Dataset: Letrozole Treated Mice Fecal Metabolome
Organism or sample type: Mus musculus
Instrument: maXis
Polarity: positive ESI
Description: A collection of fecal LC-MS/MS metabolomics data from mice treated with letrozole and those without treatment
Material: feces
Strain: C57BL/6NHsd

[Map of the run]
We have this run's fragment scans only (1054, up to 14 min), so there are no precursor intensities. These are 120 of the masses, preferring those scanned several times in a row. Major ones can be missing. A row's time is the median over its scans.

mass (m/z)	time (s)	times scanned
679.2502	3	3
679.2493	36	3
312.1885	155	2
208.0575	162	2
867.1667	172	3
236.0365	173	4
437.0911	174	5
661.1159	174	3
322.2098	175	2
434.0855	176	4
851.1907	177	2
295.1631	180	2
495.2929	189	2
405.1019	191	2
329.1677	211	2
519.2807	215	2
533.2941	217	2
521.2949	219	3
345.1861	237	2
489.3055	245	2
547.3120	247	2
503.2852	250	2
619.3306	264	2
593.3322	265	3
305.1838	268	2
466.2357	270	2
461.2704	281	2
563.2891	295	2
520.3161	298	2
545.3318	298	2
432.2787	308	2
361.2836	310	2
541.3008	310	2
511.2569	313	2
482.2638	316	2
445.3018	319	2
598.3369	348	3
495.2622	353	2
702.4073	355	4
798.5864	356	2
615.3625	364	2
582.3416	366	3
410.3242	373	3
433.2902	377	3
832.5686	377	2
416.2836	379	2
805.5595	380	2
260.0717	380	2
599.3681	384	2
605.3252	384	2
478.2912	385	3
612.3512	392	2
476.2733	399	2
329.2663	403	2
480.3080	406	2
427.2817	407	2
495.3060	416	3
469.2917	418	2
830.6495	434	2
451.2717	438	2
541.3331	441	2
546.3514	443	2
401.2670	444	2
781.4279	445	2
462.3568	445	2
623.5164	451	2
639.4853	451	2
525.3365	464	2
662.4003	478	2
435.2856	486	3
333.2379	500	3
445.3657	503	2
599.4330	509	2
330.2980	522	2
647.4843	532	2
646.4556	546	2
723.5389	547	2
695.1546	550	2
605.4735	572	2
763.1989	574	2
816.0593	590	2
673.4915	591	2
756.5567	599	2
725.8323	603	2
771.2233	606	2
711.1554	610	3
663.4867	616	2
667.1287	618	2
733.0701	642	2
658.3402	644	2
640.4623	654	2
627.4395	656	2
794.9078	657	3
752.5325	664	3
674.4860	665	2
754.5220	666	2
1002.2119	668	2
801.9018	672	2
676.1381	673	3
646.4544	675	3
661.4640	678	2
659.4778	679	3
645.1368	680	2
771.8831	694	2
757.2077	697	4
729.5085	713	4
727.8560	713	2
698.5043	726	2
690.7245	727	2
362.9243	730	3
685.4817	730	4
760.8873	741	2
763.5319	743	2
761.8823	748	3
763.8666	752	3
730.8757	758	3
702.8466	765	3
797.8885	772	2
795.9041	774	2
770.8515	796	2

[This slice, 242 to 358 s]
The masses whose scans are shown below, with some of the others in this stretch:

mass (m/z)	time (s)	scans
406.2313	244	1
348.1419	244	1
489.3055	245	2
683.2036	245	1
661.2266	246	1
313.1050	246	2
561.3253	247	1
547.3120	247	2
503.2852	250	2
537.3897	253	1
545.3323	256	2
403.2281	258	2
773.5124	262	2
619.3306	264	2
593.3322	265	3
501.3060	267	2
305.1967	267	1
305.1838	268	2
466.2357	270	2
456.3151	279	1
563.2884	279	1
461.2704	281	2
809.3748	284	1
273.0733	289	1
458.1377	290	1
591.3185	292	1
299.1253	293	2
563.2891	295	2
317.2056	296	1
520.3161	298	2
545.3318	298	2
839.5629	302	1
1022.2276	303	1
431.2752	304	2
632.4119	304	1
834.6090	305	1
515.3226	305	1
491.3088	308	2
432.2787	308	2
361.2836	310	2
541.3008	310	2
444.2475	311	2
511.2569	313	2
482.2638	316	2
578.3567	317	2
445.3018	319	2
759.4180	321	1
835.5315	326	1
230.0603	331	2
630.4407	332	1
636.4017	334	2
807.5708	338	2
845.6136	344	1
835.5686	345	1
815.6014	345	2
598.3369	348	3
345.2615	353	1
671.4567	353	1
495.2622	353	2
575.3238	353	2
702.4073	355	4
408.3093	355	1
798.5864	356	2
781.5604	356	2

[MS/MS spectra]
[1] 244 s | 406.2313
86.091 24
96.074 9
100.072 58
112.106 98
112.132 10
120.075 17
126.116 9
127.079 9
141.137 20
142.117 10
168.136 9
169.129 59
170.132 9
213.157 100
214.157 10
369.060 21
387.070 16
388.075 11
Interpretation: Best ion formula, uncertain: C21H32N3O5+. A better scan would help confirm this. Much of the strong signal is not assigned to this ion.

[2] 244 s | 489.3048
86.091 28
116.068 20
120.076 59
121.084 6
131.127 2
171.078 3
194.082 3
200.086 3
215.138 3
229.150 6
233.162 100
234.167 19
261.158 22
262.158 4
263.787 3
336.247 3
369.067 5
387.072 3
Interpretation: C26H41N4O5+; most likely C26H40N4O5 as [M+H]+. No structure assigned.
Peak assignments:
- 116.068 = C5H10NO2+
- 121.084 = C5H13O3+
- 233.162 = C14H21N2O+
- 261.158 = C15H21N2O2+

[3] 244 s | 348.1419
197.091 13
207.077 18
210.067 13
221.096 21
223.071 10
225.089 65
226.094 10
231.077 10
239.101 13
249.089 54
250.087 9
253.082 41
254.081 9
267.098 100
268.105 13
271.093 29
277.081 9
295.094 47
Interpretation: C18H22NO6+; most likely C18H18O6 as [M+NH4]+. No structure assigned.
Peak assignments:
- 225.089 = C15H13O2+
- 231.077 = C17H11O+
- 249.089 = C17H13O2+
- 253.082 = C16H13O3+
- 267.098 = C17H15O3+
- 268.105 = C17H16O3+•
- 271.093 = C16H15O4+ (loss of C2H7NO2)
- 277.081 = C18H13O3+
- 295.094 = C18H15O4+ (loss of 2 H2O + NH3)
Structure candidates for C18H18O6 [M+NH4]+, most likely first:
- O=C(O)CCc1ccc(O)c(-c2cc(CCC(=O)O)ccc2O)c1: 0.27
- O=C(O)CCCC1=C(CCCC(=O)O)C(=O)c2ccccc2C1=O: 0.04
- not listed: 0.69

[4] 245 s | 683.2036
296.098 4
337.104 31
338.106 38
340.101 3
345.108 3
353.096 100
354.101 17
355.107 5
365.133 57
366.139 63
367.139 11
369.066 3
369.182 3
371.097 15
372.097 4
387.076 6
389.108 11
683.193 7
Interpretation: Comes out with scan 3, and the two masses fit one molecule, C18H18O6, as [M+NH4]+ there and [2M+Na]+ here. The ion is then C36H36NaO12+.
Peak assignments:
- 337.104 = C20H17O5+
- 338.106 = C27H14+•
- 389.108 = C25H18NaO3+

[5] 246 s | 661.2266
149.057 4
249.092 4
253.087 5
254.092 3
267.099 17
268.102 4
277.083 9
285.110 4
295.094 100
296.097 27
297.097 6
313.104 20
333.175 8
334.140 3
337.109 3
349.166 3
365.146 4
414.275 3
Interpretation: Best ion formula, uncertain: C36H37O12+.
Peak assignments:
- 253.087 = C9H17O8+
- 267.099 = C17H15O3+
- 277.083 = C18H13O3+
- 295.094 = C18H15O4+
- 313.104 = C18H17O5+

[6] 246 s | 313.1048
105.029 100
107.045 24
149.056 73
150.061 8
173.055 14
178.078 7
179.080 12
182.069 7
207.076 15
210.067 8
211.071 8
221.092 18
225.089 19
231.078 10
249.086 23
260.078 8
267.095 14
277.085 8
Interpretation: Best ion formula, uncertain: C18H17O5+. A better scan would help confirm this. Much of the strong signal is not assigned to this ion.

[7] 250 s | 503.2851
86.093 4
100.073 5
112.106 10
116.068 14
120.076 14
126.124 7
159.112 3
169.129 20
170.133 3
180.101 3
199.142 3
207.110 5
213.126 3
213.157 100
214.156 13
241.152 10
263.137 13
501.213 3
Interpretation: The ion is C26H39N4O6+.
Peak assignments:
- 120.076 = C3H10N3O2+
- 207.110 = C11H15N2O2+
- 213.157 = C11H21N2O2+
- 214.156 = C15H20N+
- 241.152 = C12H21N2O3+
- 263.137 = C14H19N2O3+

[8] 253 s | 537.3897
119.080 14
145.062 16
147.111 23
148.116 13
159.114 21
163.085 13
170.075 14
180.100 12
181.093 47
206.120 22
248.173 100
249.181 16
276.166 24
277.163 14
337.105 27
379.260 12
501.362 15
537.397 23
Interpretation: Mass differences fit 2 H2O to 501.362. By mass alone: 119.080 C4H11N2O2+.

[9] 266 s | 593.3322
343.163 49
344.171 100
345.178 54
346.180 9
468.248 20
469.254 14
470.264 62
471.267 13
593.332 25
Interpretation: C33H45N4O6+; most likely C33H44N4O6 as [M+H]+. No structure assigned. Likely class: Tetrapyrroles and derivatives.
Peak assignments:
- 344.171 = C22H22N3O+
- 345.178 = C19H25N2O4+
- 468.248 = C31H34NO3+
- 469.254 = C28H37O6+
- 470.264 = C31H36NO3+
- 593.332 = precursor
Structure candidates for C33H44N4O6 [M+H]+, most likely first:
- Urobilinogen, CCC1=C(C)C(Cc2[nH]c(Cc3[nH]c(CC4NC(=O)C(C)=C4CC)c(C)c3CCC(=O)O)c(CCC(=O)O)c2C)NC1=O: 0.49
- CCC1=C(C)C(Cc2[nH]c(Cc3[nH]c(CC4NC(=O)C(CC)=C4C)c(C)c3CCC(=O)O)c(CCC(=O)O)c2C)NC1=O: 0.03
- CCC=C(C)C(Cc1[nH]c(C=C2N=C(CC3NC(=O)C(C)=C3CC)C(C)=C2CCC(=O)O)c(CCC(=O)O)c1C)NC=O: 0.03
- not listed: 0.45

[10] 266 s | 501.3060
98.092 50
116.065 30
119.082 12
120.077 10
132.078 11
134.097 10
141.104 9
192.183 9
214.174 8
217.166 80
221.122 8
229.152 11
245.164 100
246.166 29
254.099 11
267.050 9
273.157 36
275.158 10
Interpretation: Unknown.

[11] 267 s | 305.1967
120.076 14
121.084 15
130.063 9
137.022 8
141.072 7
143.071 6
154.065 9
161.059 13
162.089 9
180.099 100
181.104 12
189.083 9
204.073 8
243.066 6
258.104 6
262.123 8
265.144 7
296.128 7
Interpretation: Candidate ion formulas, none certain: C16H25N4O2+ 0.10.

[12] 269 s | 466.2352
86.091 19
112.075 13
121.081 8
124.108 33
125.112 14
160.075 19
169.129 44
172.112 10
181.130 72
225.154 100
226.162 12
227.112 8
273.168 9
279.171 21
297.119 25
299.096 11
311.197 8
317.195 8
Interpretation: By mass alone: 112.075 C6H10NO+.

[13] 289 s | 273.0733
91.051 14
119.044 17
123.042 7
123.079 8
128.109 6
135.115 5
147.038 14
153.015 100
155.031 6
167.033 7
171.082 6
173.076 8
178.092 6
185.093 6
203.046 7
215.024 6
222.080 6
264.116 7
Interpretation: Best ion formula, uncertain: C15H13O5+. Much of the strong signal is not assigned to this ion.

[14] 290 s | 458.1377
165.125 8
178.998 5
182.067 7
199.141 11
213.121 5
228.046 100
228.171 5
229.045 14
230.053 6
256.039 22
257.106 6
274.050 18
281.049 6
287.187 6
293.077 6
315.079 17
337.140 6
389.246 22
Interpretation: Candidate ion formulas, none certain: C22H24N3O6S+ 0.18.

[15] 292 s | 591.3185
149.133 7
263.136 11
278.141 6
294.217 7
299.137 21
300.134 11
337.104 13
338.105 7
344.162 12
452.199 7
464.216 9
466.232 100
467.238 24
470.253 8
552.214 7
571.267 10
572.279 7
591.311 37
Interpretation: No annotation.

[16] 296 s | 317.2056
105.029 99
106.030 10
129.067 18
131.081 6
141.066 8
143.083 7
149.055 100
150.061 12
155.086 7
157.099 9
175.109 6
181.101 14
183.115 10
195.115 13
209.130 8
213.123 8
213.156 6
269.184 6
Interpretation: Unknown.

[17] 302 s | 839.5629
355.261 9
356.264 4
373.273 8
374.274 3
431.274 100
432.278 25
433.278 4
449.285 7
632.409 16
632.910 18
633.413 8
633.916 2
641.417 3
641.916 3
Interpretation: The ion is C48H80NaO10+. Likely class: Steroids and steroid derivatives.
Peak assignments:
- 355.261 = C24H35O2+

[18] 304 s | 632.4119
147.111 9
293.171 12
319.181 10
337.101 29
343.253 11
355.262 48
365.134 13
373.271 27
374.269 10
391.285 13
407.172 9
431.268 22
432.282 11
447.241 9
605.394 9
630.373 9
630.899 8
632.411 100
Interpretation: Mass differences fit HCN to 605.394. By mass alone: 147.111 C6H15N2O2+.

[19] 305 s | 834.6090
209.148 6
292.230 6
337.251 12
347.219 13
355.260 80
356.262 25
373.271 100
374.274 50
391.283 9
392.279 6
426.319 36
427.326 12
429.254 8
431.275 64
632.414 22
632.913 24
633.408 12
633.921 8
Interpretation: The ion is C48H84NO10+.
Peak assignments:
- 347.219 = C21H31O4+
- 355.260 = C24H35O2+
- 373.271 = C24H37O3+
- 426.319 = C24H44NO5+
- 429.254 = C33H33+
- 431.275 = C26H39O5+

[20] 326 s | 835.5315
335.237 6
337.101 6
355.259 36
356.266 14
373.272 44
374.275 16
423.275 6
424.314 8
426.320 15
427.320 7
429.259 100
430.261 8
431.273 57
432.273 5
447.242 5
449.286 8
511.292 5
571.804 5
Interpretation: Best ion formula, uncertain: C48H76NaO10+. A better scan would help confirm this.
Peak assignments:
- 335.237 = C17H35O6+
- 337.101 = C18H18NaO5+
- 373.272 = C24H37O3+
- 449.286 = C26H41O6+

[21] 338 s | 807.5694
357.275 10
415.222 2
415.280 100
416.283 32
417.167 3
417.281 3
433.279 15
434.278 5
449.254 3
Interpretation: Best ion formula, uncertain: C48H80NaO8+. A better scan would help confirm this.
Peak assignments:
- 357.275 = C24H37O2+

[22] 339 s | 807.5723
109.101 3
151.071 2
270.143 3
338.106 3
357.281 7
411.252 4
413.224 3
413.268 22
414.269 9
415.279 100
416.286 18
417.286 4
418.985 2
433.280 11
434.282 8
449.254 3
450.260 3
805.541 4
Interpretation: The ion is C48H80NaO8+.

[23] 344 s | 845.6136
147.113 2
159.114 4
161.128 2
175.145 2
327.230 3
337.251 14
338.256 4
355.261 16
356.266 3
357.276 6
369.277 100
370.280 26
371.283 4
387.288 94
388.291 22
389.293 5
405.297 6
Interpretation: The ion is C50H85O10+. Likely class: Steroids and steroid derivatives.
Peak assignments:
- 337.251 = C24H33O+
- 355.261 = C24H35O2+
- 357.276 = C24H37O2+
- 369.277 = C25H37O2+
- 387.288 = C25H39O3+
- 405.297 = C25H41O4+

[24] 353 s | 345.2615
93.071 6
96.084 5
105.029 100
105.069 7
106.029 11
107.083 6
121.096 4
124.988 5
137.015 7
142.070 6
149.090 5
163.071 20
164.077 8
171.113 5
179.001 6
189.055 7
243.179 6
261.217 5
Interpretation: By mass alone: 105.069 C8H9+.

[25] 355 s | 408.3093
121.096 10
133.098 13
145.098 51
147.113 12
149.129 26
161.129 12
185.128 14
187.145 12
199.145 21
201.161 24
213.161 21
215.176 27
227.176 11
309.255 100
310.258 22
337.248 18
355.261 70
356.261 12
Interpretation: Tentatively 12-Ketolithocholic acid, CC(CCC(=O)O)C1CCC2C3CCC4CC(O)CCC4(C)C3CC(=O)C12C (C24H38O4, [M+NH4]+).
Peak assignments:
- 187.145 = C14H19+
- 199.145 = C15H19+
- 201.161 = C15H21+
- 213.161 = C16H21+
- 215.176 = C16H23+
- 309.255 = C23H33+
- 337.248 = C24H33O+
- 355.261 = C24H35O2+ (loss of 2 H2O + NH3)
Structure candidates for C24H38O4 [M+NH4]+, most likely first:
- 12-Ketolithocholic acid, CC(CCC(=O)O)C1CCC2C3CCC4CC(O)CCC4(C)C3CC(=O)C12C: 0.55
- 7beta-Hydroxy-12-oxo-5beta-cholan-24-oic Acid, CC(CCC(=O)O)C1CCC2C3C(O)CC4CCCCC4(C)C3CC(=O)C12C: 0.07
- 3a,7k-chenodeoxy-cholic-acid, CC(CCC(=O)O)C1CCC2C3C(=O)CC4CC(O)CCC4(C)C3CCC12C: 0.06
- not listed: 0.32

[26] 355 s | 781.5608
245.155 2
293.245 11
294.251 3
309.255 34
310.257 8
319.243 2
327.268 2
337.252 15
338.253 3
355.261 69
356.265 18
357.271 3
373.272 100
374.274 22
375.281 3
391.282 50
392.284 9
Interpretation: Elutes with scan 25, and together they fit one molecule, C24H38O4, as [M+NH4]+ there and [2M+H]+ here. That would make the ion C48H77O8+.
Peak assignments:
- 293.245 = C19H33O2+
- 309.255 = C23H33+
- 355.261 = C24H35O2+
- 373.272 = C24H37O3+
- 391.282 = C24H39O4+

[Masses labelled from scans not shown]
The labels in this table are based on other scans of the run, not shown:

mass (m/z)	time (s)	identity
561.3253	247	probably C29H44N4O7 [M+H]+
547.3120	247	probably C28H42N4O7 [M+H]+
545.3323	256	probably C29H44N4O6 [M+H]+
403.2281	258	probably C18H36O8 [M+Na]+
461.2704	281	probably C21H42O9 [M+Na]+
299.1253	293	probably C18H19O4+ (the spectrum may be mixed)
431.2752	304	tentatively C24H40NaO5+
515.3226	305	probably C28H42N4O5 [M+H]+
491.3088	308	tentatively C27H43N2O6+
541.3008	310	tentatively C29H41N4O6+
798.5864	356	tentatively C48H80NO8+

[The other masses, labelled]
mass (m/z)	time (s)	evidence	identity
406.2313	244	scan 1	tentatively C21H32N3O5+ (the spectrum may be mixed)
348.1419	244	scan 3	probably C18H18O6 [M+NH4]+
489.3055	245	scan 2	probably C26H40N4O5 [M+H]+
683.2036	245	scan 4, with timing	probably [2M+Na]+ of the molecule that gives 348.1419 (C18H18O6)
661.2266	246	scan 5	tentatively C36H37O12+
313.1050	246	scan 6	tentatively C18H17O5+ (the spectrum may be mixed)
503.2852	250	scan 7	C26H39N4O6+
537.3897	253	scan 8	no label
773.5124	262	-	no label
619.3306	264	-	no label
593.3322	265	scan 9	probably C33H44N4O6 [M+H]+
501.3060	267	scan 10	no label
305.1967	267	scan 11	no label
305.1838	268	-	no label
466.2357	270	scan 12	no label
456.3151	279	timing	probably [M+NH4]+ of the molecule that gives 461.2704 (C21H42O9)
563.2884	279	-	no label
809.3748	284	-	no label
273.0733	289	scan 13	tentatively C15H13O5+ (the spectrum may be mixed)
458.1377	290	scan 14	no label
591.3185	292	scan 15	no label
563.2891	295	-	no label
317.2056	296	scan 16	no label
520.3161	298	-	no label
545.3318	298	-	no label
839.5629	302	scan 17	C48H80NaO10+
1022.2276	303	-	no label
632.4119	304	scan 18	no label
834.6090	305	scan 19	C48H84NO10+
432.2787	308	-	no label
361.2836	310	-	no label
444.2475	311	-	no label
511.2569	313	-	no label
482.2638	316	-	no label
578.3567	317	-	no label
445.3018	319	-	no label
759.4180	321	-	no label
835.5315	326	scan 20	tentatively C48H76NaO10+
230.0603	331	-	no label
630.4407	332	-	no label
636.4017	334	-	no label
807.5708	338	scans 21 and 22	tentatively C48H80NaO8+
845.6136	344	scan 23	C50H85O10+
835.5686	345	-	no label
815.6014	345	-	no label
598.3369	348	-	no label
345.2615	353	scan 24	no label
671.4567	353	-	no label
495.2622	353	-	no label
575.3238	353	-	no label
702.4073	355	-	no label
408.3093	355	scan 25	tentatively 12-Ketolithocholic acid, C24H38O4 [M+NH4]+
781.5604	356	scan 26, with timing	probably [2M+H]+ of the molecule that gives 408.3093 (tentatively 12-Ketolithocholic acid)

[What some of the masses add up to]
- At 244 s, 2 masses probably come from one molecule, C18H18O6: 348.1419 [M+NH4]+ and 683.2036 [2M+Na]+.
- At 281 s, 2 masses probably come from one molecule, C21H42O9: 461.2704 [M+Na]+ and 456.3151 [M+NH4]+.
- At 355 s, 2 masses probably come from one molecule, tentatively 12-Ketolithocholic acid (C24H38O4): 408.3093 [M+NH4]+ and 781.5604 [2M+H]+.